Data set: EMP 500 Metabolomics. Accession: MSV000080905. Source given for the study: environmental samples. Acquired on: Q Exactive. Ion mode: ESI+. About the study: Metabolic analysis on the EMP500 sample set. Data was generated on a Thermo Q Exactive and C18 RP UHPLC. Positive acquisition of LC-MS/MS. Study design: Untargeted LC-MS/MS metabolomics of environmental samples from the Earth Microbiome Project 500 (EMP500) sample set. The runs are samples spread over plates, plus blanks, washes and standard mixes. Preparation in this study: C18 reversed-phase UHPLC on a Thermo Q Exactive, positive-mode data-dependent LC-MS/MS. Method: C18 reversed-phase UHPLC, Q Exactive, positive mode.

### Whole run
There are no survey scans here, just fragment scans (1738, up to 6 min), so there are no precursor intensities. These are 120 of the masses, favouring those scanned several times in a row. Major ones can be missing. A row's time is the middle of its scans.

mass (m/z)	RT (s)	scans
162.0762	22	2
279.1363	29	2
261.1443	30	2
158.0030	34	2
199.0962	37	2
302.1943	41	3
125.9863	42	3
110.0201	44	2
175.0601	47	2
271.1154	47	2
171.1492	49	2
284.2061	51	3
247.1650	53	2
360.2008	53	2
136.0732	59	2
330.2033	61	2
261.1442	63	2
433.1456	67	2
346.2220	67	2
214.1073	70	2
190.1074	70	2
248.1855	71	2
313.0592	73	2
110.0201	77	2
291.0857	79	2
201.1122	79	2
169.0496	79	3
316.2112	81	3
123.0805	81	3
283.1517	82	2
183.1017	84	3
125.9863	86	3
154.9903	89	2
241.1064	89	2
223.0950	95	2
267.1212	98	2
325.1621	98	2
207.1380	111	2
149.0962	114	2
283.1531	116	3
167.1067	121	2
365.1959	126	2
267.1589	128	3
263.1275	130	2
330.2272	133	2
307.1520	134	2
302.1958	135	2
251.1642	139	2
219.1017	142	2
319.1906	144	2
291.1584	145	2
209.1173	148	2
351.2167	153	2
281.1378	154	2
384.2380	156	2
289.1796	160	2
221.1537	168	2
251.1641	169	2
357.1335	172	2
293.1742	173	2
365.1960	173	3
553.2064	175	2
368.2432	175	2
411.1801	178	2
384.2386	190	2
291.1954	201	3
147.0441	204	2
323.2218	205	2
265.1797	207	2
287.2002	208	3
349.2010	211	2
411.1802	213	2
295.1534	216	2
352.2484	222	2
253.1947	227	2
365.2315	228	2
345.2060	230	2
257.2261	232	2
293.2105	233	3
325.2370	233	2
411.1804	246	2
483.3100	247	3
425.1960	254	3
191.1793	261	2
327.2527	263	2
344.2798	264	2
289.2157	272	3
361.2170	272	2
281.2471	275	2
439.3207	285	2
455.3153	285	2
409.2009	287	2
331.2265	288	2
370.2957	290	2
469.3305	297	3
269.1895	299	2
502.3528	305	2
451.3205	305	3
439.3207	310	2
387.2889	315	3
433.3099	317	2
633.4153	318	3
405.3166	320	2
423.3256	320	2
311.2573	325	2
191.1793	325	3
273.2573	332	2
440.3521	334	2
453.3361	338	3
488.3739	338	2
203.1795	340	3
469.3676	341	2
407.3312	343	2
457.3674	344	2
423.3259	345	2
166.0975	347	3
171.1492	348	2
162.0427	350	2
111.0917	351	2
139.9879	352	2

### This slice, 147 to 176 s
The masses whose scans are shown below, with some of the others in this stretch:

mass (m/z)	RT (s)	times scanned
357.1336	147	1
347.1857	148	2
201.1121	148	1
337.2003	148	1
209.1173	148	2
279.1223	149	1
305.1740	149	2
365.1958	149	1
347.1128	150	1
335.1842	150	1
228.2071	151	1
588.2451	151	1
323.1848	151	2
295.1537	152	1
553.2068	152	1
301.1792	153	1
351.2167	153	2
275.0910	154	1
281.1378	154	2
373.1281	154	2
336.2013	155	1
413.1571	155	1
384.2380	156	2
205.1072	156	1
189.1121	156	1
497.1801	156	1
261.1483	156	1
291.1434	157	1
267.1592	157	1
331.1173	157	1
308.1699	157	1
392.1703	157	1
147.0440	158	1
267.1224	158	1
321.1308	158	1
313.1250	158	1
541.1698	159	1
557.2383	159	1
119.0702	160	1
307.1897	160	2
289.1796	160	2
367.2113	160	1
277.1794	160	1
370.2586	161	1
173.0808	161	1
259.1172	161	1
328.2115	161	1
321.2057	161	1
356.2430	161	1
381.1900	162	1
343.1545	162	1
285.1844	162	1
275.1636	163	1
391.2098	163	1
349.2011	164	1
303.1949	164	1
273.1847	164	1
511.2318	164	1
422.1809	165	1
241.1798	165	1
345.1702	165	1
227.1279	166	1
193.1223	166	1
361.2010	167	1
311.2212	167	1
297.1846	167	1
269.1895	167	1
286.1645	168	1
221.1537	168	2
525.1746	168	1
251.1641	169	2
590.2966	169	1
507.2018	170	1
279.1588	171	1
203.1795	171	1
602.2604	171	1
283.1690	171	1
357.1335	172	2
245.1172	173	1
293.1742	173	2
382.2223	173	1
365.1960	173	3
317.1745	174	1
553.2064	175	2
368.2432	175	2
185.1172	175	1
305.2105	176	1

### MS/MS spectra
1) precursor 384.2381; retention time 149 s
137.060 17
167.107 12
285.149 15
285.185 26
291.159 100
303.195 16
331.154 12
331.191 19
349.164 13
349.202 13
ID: Tentatively CC1CCC2(C)C(CC(O)C(O)C23CO3)C1(C)CCC1=CC(O)OC1=O (C20H30O6, [M+NH4]+).
Possible structures for C20H30O6 [M+NH4]+ (probability):
CC1CCC2(C)C(CC(O)C(O)C23CO3)C1(C)CCC1=CC(O)OC1=O: 69%
other: 31%
Peaks:
349.202 C20H29O5+ loss of H2O + NH3
331.191 C20H27O4+ loss of 2 H2O + NH3
303.195 C19H27O3+
291.159 C17H23O4+
285.185 C19H25O2+
285.149 C18H21O3+
167.107 C10H15O2+
137.060 C8H9O2+

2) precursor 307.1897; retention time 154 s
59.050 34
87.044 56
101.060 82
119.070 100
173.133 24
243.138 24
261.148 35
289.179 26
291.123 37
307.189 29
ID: Ion formula C18H27O4+; adduct and structure open.
Peaks:
307.189 precursor
289.179 C18H25O3+ loss of H2O
261.148 C16H21O3+ loss of C2H6O
243.138 C16H19O2+
119.070 C5H11O3+
101.060 C5H9O2+
87.044 C4H7O2+
59.050 C3H7O+

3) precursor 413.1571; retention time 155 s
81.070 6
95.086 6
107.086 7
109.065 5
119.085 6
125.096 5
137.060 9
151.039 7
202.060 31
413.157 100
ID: Best ion formula, uncertain: C21H26NaO7+.
Peaks:
413.157 precursor
202.060 C10H11NaO3+•
151.039 C8H7O3+
137.060 C8H9O2+
125.096 C8H13O+
119.085 C9H11+
109.065 C7H9O+
107.086 C8H11+
95.086 C7H11+
81.070 C6H9+

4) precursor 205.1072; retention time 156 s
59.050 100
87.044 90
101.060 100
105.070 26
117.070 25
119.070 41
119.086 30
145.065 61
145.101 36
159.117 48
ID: Best ion formula, uncertain: C9H17O5+.
Peaks:
119.070 C5H11O3+ loss of C4H6O2
105.070 C8H9+
101.060 C5H9O2+
87.044 C4H7O2+
59.050 C3H7O+

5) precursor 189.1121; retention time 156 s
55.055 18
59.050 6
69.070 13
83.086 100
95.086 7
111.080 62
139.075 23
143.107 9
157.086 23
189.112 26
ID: Likely formula C9H16O4 ([M+H]+, ion C9H17O4+).
Possible structures for C9H16O4 [M+H]+ (probability):
Suberic acid monomethyl ester, COC(=O)CCCCCCC(=O)O: 8%
Azelaic acid, O=C(O)CCCCCCCC(=O)O: 4%
other: 88%
Peaks:
189.112 precursor
157.086 C8H13O3+ loss of CH4O
143.107 C8H15O2+ loss of CH2O2
139.075 C8H11O2+
111.080 C7H11O+ loss of C2H6O3
95.086 C7H11+ loss of C2H6O4
83.086 C6H11+
69.070 C5H9+
59.050 C3H7O+
55.055 C4H7+

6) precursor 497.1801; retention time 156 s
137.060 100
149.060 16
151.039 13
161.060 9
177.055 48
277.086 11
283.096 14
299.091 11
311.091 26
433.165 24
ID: Likely formula C27H28O9 ([M+H]+, ion C27H29O9+).
Peaks:
433.165 C26H25O6+ loss of CH2O2 + H2O
311.091 C18H15O5+
299.091 C17H15O5+
283.096 C17H15O4+
277.086 C18H13O3+
177.055 C10H9O3+
161.060 C10H9O2+
151.039 C8H7O3+
149.060 C9H9O2+
137.060 C8H9O2+

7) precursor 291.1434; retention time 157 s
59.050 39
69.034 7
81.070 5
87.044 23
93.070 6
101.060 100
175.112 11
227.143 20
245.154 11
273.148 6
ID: Likely formula C13H22O7 ([M+H]+, ion C13H23O7+).
Possible structures for C13H22O7 [M+H]+ (probability):
COC(=O)CC(C)OC(=O)CC(C)OC(=O)CC(C)O: 19%
3-[3-(4-hydroxybutanoyloxy)pentanoyloxy]butanoic acid, CCC(CC(=O)OC(C)CC(=O)O)OC(=O)CCCO: 4%
other: 77%
Peaks:
175.112 C12H15O+
101.060 C5H9O2+
93.070 C7H9+
87.044 C4H7O2+
81.070 C6H9+
69.034 C4H5O+
59.050 C3H7O+

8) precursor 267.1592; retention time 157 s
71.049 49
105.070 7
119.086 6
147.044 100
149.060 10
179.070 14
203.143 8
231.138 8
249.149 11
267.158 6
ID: Likely formula C15H22O4 ([M+H]+, ion C15H23O4+). Some main peaks are unassigned, so the spectrum may be mixed.

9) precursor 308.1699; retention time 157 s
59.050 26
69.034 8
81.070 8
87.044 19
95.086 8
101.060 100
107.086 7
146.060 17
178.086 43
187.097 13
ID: Elutes with scan 7, and together they fit one molecule, C13H22O7, as [M+H]+ there and [M+NH4]+ here. So this ion is probably C13H26NO7+.
Possible structures for C13H22O7 [M+NH4]+ (probability):
COC(=O)CC(C)OC(=O)CC(C)OC(=O)CC(C)O: 7%
COC(=O)C(O)C1OC(C)(C)OC1C1COC(C)(C)O1: 5%
other: 88%
Peaks:
187.097 C9H15O4+
178.086 C10H12NO2+
146.060 C9H8NO+
107.086 C8H11+
101.060 C5H9O2+
95.086 C7H11+
87.044 C4H7O2+
81.070 C6H9+
69.034 C4H5O+
59.050 C3H7O+

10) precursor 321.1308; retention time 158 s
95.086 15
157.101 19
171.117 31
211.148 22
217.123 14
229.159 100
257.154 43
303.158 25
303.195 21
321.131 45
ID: Likely formula C15H22O6 ([M+Na]+, ion C15H22NaO6+).

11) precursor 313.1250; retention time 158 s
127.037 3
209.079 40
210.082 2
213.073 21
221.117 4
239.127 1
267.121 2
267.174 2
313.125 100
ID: Comes out with scan 7, and together they fit one molecule, C13H22O7, as [M+H]+ there and [M+Na]+ here. Tentatively COC(=O)CC(C)OC(=O)CC(C)OC(=O)CC(C)O (C13H22O7, [M+Na]+).
Possible structures for C13H22O7 [M+Na]+ (probability):
COC(=O)CC(C)OC(=O)CC(C)OC(=O)CC(C)O: 59%
other: 41%
Peaks:
313.125 precursor
267.121 C12H20NaO5+ loss of CH2O2
221.117 C13H17O3+
213.073 C8H14NaO5+
209.079 C9H14NaO4+
127.037 C4H8NaO3+

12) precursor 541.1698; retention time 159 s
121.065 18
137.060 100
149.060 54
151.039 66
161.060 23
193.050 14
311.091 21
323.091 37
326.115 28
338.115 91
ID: Candidate ion formulas, none certain: C28H29O11+ 0.86. The first would be C28H28O11 as [M+H]+. If C28H29O11+: assigned product ions: 323.091 C19H15O5+, 311.091 C18H15O5+, 193.050 C10H9O4+, 161.060 C10H9O2+, 151.039 C8H7O3+, 149.060 C9H9O2+, 137.060 C8H9O2+, 121.065 C8H9O+.

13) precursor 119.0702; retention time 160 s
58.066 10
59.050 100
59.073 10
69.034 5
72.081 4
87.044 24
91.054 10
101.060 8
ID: Likely formula C5H10O3 ([M+H]+, ion C5H11O3+).
Possible structures for C5H10O3 [M+H]+ (probability):
COC(=O)CC(C)O: 19%
3-hydroxypentanoic acid, CCC(O)CC(=O)O: 10%
3-methoxybutanoic acid, COC(C)CC(=O)O: 5%
other: 66%
Peaks:
101.060 C5H9O2+ loss of H2O
87.044 C4H7O2+ loss of CH4O
69.034 C4H5O+
59.050 C3H7O+ loss of C2H4O2

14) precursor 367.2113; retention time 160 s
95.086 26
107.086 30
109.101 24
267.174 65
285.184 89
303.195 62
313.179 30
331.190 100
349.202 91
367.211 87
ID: Appears at about the same time as scan 1, and the two masses fit one molecule, C20H30O6, as [M+NH4]+ there and [M+H]+ here. That would make the ion C20H31O6+.
Peaks:
367.211 precursor
349.202 C20H29O5+ loss of H2O
331.190 C20H27O4+ loss of 2 H2O
313.179 C20H25O3+ loss of 3 H2O
303.195 C19H27O3+ loss of CH2O2 + H2O
285.184 C19H25O2+
267.174 C19H23O+
109.101 C8H13+
107.086 C8H11+
95.086 C7H11+

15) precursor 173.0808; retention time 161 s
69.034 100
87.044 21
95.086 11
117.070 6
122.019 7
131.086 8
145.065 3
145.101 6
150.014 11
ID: Ion formula C8H13O4+; adduct and structure open.
Peaks:
95.086 C7H11+ loss of CH2O4
87.044 C4H7O2+ loss of C4H6O2
69.034 C4H5O+

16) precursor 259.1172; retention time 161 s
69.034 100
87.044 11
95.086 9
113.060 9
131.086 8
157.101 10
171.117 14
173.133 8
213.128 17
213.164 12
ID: Best ion formula, uncertain: C12H19O6+.
Peaks:
113.060 C6H9O2+
95.086 C7H11+
87.044 C4H7O2+
69.034 C4H5O+

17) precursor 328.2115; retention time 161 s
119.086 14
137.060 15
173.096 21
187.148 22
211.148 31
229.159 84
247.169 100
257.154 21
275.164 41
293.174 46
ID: Likely formula C17H26O5 ([M+NH4]+, ion C17H30NO5+).
Peaks:
293.174 C17H25O4+ loss of H2O + NH3
275.164 C17H23O3+ loss of 2 H2O + NH3
257.154 C17H21O2+
247.169 C16H23O2+
229.159 C16H21O+
211.148 C16H19+
187.148 C14H19+
173.096 C12H13O+
137.060 C8H9O2+
119.086 C9H11+

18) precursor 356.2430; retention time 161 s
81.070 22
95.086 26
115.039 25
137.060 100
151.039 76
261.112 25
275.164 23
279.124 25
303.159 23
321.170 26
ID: Likely formula C19H30O5 ([M+NH4]+, ion C19H34NO5+).
Peaks:
275.164 C17H23O3+
151.039 C8H7O3+
137.060 C8H9O2+
115.039 C5H7O3+
95.086 C7H11+
81.070 C6H9+

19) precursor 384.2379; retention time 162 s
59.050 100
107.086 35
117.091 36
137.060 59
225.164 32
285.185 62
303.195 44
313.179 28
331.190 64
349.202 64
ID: Likely formula C20H30O6 ([M+NH4]+, ion C20H34NO6+).
Peaks:
349.202 C20H29O5+ loss of H2O + NH3
331.190 C20H27O4+ loss of 2 H2O + NH3
313.179 C20H25O3+
303.195 C19H27O3+
285.185 C19H25O2+
225.164 C17H21+
137.060 C8H9O2+
117.091 C6H13O2+
107.086 C8H11+
59.050 C3H7O+

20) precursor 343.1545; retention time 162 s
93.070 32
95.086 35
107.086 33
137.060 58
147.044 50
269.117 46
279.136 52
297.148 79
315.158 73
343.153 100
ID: Ion formula C20H23O5+; adduct and structure open.
Peaks:
343.153 precursor
315.158 C19H23O4+ loss of CO
297.148 C19H21O3+ loss of CH2O2
269.117 C17H17O3+ loss of C3H6O2
147.044 C9H7O2+
137.060 C8H9O2+
107.086 C8H11+
95.086 C7H11+
93.070 C7H9+

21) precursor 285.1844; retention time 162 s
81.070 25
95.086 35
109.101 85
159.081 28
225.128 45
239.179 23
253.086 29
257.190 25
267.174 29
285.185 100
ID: Ion formula C19H25O2+; adduct and structure open.
Peaks:
285.185 precursor
267.174 C19H23O+ loss of H2O
257.190 C18H25O+ loss of CO
239.179 C18H23+ loss of CH2O2
225.128 C16H17O+ loss of C3H8O
159.081 C11H11O+
109.101 C8H13+
95.086 C7H11+
81.070 C6H9+

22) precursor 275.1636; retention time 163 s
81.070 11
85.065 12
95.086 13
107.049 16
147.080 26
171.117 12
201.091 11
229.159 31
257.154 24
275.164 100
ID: Comes out with scan 17, and together they fit one molecule, C17H26O5, as [M+NH4]+ there and [M+H-2H2O]+ here. That would make the ion C17H23O3+.
Peaks:
275.164 precursor
257.154 C17H21O2+ loss of H2O
229.159 C16H21O+ loss of CH2O2
201.091 C13H13O2+ loss of C4H10O
171.117 C13H15+
147.080 C10H11O+
107.049 C7H7O+
95.086 C7H11+
85.065 C5H9O+
81.070 C6H9+

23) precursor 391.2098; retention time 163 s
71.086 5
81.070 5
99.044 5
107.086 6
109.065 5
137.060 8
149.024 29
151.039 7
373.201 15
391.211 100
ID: Likely formula C20H32O6 ([M+Na]+, ion C20H32NaO6+). This scan alone may not settle the call.
Peaks:
391.211 precursor
151.039 C8H7O3+
149.024 C8H5O3+
137.060 C8H9O2+
109.065 C7H9O+
107.086 C8H11+
99.044 C5H7O2+
81.070 C6H9+
71.086 C5H11+

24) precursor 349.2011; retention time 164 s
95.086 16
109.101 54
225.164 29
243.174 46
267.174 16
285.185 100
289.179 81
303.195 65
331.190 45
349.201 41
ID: Ion formula C20H29O5+; adduct and structure open.
Peaks:
349.201 precursor
331.190 C20H27O4+ loss of H2O
303.195 C19H27O3+ loss of CH2O2
289.179 C18H25O3+ loss of C2H4O2
285.185 C19H25O2+ loss of CH2O2 + H2O
267.174 C19H23O+
243.174 C17H23O+
225.164 C17H21+
109.101 C8H13+
95.086 C7H11+

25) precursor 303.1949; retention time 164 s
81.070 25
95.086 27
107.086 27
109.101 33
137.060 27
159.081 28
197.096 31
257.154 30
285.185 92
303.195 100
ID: Appears at about the same time as scan 18, and together they fit one molecule, C19H30O5, as [M+NH4]+ there and [M+H-2H2O]+ here. The ion is then C19H27O3+.
Peaks:
303.195 precursor
285.185 C19H25O2+ loss of H2O
159.081 C11H11O+
109.101 C8H13+
107.086 C8H11+
95.086 C7H11+
81.070 C6H9+

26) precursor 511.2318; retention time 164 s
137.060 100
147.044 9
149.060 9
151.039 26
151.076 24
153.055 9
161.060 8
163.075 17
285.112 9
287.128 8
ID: Candidate ion formulas, none certain: C29H35O8+ 0.77. If C29H35O8+: peaks explained: 287.128 C17H19O4+, 285.112 C17H17O4+, 163.075 C10H11O2+, 161.060 C10H9O2+, 153.055 C8H9O3+, 151.076 C9H11O2+, 151.039 C8H7O3+, 149.060 C9H9O2+, 147.044 C9H7O2+, 137.060 C8H9O2+.

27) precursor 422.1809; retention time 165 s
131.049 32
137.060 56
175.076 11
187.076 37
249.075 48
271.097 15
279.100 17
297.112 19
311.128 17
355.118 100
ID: Best ion formula, uncertain: C21H28NO8+.
Peaks:
355.118 C20H19O6+
311.128 C19H19O4+
297.112 C18H17O4+
279.100 C18H15O3+
271.097 C16H15O4+
249.075 C13H13O5+
187.076 C12H11O2+
175.076 C11H11O2+
137.060 C8H9O2+
131.049 C9H7O+

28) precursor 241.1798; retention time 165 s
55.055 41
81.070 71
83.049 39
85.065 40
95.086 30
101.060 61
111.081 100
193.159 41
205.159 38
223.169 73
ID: Ion formula C14H25O3+; adduct and structure open.
Peaks:
223.169 C14H23O2+ loss of H2O
205.159 C14H21O+ loss of 2 H2O
193.159 C13H21O+ loss of CH4O2
111.081 C7H11O+
101.060 C5H9O2+
95.086 C7H11+
85.065 C5H9O+
83.049 C5H7O+
81.070 C6H9+
55.055 C4H7+

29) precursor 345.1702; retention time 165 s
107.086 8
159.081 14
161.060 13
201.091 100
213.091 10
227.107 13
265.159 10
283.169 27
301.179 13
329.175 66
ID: Ion formula C20H25O5+; adduct and structure open.
Peaks:
301.179 C19H25O3+ loss of CO2
283.169 C19H23O2+ loss of CH2O3
265.159 C19H21O+ loss of CH4O4
227.107 C15H15O2+
213.091 C14H13O2+
201.091 C13H13O2+
161.060 C10H9O2+
159.081 C11H11O+
107.086 C8H11+

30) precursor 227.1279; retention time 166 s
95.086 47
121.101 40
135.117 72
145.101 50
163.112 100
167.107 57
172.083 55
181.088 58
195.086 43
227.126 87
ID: Mass differences fit C2H4O2 to 167.107, CH2O2 + H2O to 163.112, C5H8O4 to 95.086. Small ions: 163.112 C11H15O+, 95.086 C7H11+.

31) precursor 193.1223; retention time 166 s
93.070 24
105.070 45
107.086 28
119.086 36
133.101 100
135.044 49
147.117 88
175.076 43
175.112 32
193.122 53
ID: Tentatively Jasmonic acid, CCC=CCC1C(=O)CCC1CC(=O)O or a related isomer (C12H18O3, [M+H-H2O]+).
Possible structures for C12H18O3 [M+H-H2O]+ (probability):
Jasmonic acid, CCC=CCC1C(=O)CCC1CC(=O)O: 27%
other: 73%
Peaks:
193.122 precursor
175.112 C12H15O+ loss of H2O
135.044 C8H7O2+ loss of C4H10
119.086 C9H11+ loss of C3H6O2
107.086 C8H11+ loss of C4H6O2
105.070 C8H9+ loss of C4H8O2
93.070 C7H9+

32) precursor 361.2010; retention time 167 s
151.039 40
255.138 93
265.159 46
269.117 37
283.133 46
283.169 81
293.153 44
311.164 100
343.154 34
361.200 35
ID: Ion formula C21H29O5+; adduct and structure open.
Peaks:
361.200 precursor
311.164 C20H23O3+
293.153 C20H21O2+
283.169 C19H23O2+ loss of C2H6O3
283.133 C18H19O3+
265.159 C19H21O+
255.138 C17H19O2+
151.039 C8H7O3+

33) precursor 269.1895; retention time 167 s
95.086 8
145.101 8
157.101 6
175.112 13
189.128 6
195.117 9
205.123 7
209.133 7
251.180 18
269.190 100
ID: Ion formula C19H25O+; adduct and structure open.
Peaks:
269.190 precursor
251.180 C19H23+ loss of H2O
209.133 C16H17+ loss of C3H8O
195.117 C15H15+ loss of C4H10O
189.128 C13H17O+ loss of C6H8
175.112 C12H15O+ loss of C7H10
157.101 C12H13+
95.086 C7H11+

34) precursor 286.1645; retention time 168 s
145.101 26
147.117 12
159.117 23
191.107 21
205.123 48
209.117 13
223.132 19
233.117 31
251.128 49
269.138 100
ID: Level 3: related to the [M+NH4]+ ion of Isolactarorufin, CC1(C)CC2C(C1)C(C)(O)C13CC1(COC3=O)C2O, with +O -CH2 (+1.9793 Da). 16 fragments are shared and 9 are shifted. That gives C14H20O5 ([M+NH4]+). The scaffold is a hypothesis.
Peaks:
269.138 C14H21O5+ loss of NH3
251.128 C14H19O4+ loss of H2O + NH3
233.117 C14H17O3+ loss of 2 H2O + NH3
223.132 C13H19O3+ loss of CH5NO2
205.123 C13H17O2+
191.107 C12H15O2+

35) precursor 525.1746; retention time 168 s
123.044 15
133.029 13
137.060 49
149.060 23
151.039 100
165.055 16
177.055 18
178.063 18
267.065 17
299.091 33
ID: Ion formula C28H29O10+; adduct and structure open.
Peaks:
299.091 C17H15O5+
267.065 C16H11O4+
178.063 C10H10O3+•
177.055 C10H9O3+
165.055 C9H9O3+
151.039 C8H7O3+
149.060 C9H9O2+
137.060 C8H9O2+
133.029 C8H5O2+
123.044 C7H7O2+

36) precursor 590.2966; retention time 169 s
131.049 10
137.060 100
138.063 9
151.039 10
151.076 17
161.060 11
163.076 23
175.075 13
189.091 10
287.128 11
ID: Best ion formula, uncertain: C31H44NO10+.
Peaks:
287.128 C17H19O4+
189.091 C12H13O2+
175.075 C11H11O2+
163.076 C10H11O2+
161.060 C10H9O2+
151.076 C9H11O2+
151.039 C8H7O3+
137.060 C8H9O2+
131.049 C9H7O+

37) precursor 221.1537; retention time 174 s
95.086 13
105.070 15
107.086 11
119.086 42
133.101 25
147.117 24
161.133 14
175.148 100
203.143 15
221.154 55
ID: Ion formula C14H21O2+; adduct and structure open.
Peaks:
221.154 precursor
203.143 C14H19O+ loss of H2O
175.148 C13H19+ loss of CH2O2
161.133 C12H17+ loss of C2H4O2
119.086 C9H11+
107.086 C8H11+
105.070 C8H9+
95.086 C7H11+

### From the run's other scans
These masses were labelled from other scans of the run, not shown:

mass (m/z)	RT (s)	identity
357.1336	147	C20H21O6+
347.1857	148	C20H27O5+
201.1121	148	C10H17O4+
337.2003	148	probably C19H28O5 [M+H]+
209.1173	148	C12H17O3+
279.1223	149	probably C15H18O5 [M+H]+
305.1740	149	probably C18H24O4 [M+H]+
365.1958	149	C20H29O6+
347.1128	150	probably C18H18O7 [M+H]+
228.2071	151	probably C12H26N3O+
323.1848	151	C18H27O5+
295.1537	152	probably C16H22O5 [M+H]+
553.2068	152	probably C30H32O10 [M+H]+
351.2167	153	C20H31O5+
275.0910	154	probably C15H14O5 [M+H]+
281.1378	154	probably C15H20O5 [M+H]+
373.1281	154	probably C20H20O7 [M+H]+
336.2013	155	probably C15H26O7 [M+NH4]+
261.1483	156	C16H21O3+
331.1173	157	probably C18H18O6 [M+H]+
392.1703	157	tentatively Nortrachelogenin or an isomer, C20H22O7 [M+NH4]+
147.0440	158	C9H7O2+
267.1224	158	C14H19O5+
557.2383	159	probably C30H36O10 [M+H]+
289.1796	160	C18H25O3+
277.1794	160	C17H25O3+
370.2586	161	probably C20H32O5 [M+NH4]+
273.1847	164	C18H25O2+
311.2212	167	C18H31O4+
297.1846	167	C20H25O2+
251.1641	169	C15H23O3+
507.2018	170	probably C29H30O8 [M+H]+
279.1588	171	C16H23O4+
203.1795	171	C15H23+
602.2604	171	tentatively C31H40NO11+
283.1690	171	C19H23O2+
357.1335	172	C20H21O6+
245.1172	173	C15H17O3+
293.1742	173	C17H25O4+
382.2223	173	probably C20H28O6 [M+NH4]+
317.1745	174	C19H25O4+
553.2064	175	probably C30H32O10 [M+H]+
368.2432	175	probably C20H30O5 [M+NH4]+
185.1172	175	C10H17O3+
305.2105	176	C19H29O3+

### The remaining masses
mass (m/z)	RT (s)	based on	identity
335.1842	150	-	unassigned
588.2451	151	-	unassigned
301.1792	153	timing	probably [M+H-2H2O]+ of the molecule that gives 337.2003 (C19H28O5)
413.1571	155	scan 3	tentatively C21H26NaO7+
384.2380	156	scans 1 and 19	tentatively CC1CCC2(C)C(CC(O)C(O)C23CO3)C1(C)CCC1=CC(O)OC1=O, C20H30O6 [M+NH4]+
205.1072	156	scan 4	tentatively C9H17O5+
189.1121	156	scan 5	probably C9H16O4 [M+H]+
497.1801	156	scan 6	probably C27H28O9 [M+H]+
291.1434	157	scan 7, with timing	probably [M+H]+ of the molecule that gives 313.1250 (tentatively COC(=O)CC(C)OC(=O)CC(C)OC(=O)CC(C)O)
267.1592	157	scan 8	probably C15H22O4 [M+H]+ (the spectrum may be mixed)
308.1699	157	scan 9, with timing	probably [M+NH4]+ of the molecule that gives 313.1250 (tentatively COC(=O)CC(C)OC(=O)CC(C)OC(=O)CC(C)O)
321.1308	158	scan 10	probably C15H22O6 [M+Na]+
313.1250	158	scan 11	tentatively COC(=O)CC(C)OC(=O)CC(C)OC(=O)CC(C)O, C13H22O7 [M+Na]+
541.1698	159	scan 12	unassigned
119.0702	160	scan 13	probably C5H10O3 [M+H]+
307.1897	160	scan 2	C18H27O4+
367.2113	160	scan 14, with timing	probably [M+H]+ of the molecule that gives 384.2380 (C20H30O6)
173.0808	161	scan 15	C8H13O4+
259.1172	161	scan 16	tentatively C12H19O6+
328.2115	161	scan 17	probably C17H26O5 [M+NH4]+
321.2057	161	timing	probably [M+H-H2O]+ of the molecule that gives 356.2430 (C19H30O5)
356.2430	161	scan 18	probably C19H30O5 [M+NH4]+
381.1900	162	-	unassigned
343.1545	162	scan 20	C20H23O5+
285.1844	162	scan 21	C19H25O2+
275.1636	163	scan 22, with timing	probably [M+H-2H2O]+ of the molecule that gives 328.2115 (C17H26O5)
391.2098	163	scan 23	probably C20H32O6 [M+Na]+
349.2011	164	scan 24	C20H29O5+
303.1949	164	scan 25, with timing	probably [M+H-2H2O]+ of the molecule that gives 356.2430 (C19H30O5)
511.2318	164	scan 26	unassigned
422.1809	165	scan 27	tentatively C21H28NO8+
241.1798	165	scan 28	C14H25O3+
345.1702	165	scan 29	C20H25O5+
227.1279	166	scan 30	unassigned
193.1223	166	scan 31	tentatively Jasmonic acid or an isomer, C12H18O3 [M+H-H2O]+
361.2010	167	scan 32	C21H29O5+
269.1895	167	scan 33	C19H25O+
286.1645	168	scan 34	probably C14H20O5 [M+NH4]+
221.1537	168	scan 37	C14H21O2+
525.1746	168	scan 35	C28H29O10+
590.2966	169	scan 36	tentatively C31H44NO10+
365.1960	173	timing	probably [M+H]+ of the molecule that gives 382.2223 (C20H28O6)

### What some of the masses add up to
- At 148 s, 2 masses probably come from one molecule, C19H28O5: 337.2003 [M+H]+ and 301.1792 [M+H-2H2O]+.
- At 156 s, 2 masses probably come from one molecule, tentatively CC1CCC2(C)C(CC(O)C(O)C23CO3)C1(C)CCC1=CC(O)OC1=O (C20H30O6): 384.2380 [M+NH4]+ and 367.2113 [M+H]+.
- At 158 s, 3 masses probably come from one molecule, tentatively COC(=O)CC(C)OC(=O)CC(C)OC(=O)CC(C)O (C13H22O7): 313.1250 [M+Na]+, 291.1434 [M+H]+ and 308.1699 [M+NH4]+.
- At 161 s, 2 masses probably come from one molecule, C17H26O5: 328.2115 [M+NH4]+ and 275.1636 [M+H-2H2O]+.
- At 161 s, 3 masses probably come from one molecule, C19H30O5: 356.2430 [M+NH4]+, 321.2057 [M+H-H2O]+ and 303.1949 [M+H-2H2O]+.
- At 173 s, 2 masses probably come from one molecule, C20H28O6: 382.2223 [M+NH4]+ and 365.1960 [M+H]+.